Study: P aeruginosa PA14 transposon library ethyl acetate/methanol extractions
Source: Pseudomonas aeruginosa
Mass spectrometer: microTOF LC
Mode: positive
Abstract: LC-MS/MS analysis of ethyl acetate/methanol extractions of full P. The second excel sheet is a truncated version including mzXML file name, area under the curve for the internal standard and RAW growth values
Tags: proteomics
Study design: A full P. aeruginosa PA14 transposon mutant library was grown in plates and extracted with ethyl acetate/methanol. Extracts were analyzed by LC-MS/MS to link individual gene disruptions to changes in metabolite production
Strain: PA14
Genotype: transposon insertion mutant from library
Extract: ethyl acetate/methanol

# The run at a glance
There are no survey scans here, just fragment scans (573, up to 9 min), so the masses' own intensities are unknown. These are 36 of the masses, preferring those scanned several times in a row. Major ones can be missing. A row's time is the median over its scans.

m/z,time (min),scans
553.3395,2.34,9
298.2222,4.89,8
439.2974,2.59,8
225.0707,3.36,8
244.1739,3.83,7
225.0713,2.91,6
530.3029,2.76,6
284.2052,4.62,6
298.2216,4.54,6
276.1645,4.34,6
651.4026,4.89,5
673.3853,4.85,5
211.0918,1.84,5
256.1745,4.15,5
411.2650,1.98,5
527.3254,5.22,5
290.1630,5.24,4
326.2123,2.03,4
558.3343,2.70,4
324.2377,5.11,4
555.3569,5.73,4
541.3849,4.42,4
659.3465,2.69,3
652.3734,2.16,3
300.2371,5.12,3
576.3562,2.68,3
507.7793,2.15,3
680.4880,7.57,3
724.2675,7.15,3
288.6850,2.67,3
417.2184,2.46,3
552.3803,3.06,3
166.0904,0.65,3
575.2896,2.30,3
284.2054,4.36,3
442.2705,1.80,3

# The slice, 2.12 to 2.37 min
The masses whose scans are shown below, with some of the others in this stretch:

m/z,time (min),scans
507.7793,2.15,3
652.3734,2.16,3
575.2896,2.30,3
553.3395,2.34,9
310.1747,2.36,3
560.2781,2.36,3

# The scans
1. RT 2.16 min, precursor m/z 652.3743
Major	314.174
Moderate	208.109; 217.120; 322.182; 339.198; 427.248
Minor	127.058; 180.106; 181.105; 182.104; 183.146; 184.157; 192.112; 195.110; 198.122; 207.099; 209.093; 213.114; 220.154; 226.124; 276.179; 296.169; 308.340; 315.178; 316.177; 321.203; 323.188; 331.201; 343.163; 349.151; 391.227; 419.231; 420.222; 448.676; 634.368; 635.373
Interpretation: C30H50N7O9+; most likely C30H49N7O9 as [M+H]+. No structure assigned. Class: Polypeptides. A better scan would help confirm this.
Peak formulas, by exact mass:
  208.109 C10H14N3O2+
  209.093 C10H13N2O3+
Candidates for C30H49N7O9 [M+H]+, with the chance of each:
  CC(C)CC(NC(=O)C1CCCN1C(=O)C(N)CCC(N)=O)C(=O)N1CCCC1C(=O)N1CCCC1C(=O)NC(C(=O)O)C(C)O (in silico), p=0.11
  other, p=0.89

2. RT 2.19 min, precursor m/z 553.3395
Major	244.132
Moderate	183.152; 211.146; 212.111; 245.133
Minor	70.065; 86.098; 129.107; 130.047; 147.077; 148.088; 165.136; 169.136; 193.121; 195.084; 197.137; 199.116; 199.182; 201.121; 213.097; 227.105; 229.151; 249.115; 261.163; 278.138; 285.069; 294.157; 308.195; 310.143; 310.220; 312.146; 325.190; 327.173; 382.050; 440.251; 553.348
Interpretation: Best ion formula, uncertain: C26H45N6O7+. A better scan would help confirm this.
Peak formulas, by exact mass:
  147.077 C5H11N2O3+
  244.132 C15H18NO2+

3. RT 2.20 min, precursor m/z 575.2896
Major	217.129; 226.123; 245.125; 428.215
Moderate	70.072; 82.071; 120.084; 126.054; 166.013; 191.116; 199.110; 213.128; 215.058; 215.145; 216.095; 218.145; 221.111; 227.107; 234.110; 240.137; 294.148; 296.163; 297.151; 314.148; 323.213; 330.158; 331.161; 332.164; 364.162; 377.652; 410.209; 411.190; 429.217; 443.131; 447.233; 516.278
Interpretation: Tentatively NC(=O)CCC(NC(=O)C1CCCN1C(=O)C1CCCN1C(=O)C(N)Cc1ccccc1)C(=O)NC(CO)C(=O)O or a related isomer (C27H38N6O8, [M+H]+). Class: Polypeptides. A better scan would help confirm this.
Peak formulas, by exact mass:
  126.054 C6H8NO2+
  166.013 C7H4NO4+
  213.128 C15H17O+
  215.145 C15H19O+
  217.129 C8H17N4O3+
  226.123 C15H16NO+
  245.125 C9H17N4O4+
  323.213 C21H27N2O+
  410.209 C23H28N3O4+
  516.278 C26H38N5O6+ (CHNO2 lost)

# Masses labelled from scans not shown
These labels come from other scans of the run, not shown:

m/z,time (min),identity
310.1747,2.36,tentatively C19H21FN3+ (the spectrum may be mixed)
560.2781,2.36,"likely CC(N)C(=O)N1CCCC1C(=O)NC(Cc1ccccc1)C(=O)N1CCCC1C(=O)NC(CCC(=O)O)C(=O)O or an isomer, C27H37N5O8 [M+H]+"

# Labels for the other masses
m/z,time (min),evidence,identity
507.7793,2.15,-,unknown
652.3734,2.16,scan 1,probably C30H49N7O9 [M+H]+
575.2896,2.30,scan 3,"tentatively NC(=O)CCC(NC(=O)C1CCCN1C(=O)C1CCCN1C(=O)C(N)Cc1ccccc1)C(=O)NC(CO)C(=O)O or an isomer, C27H38N6O8 [M+H]+"
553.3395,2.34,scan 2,tentatively C26H45N6O7+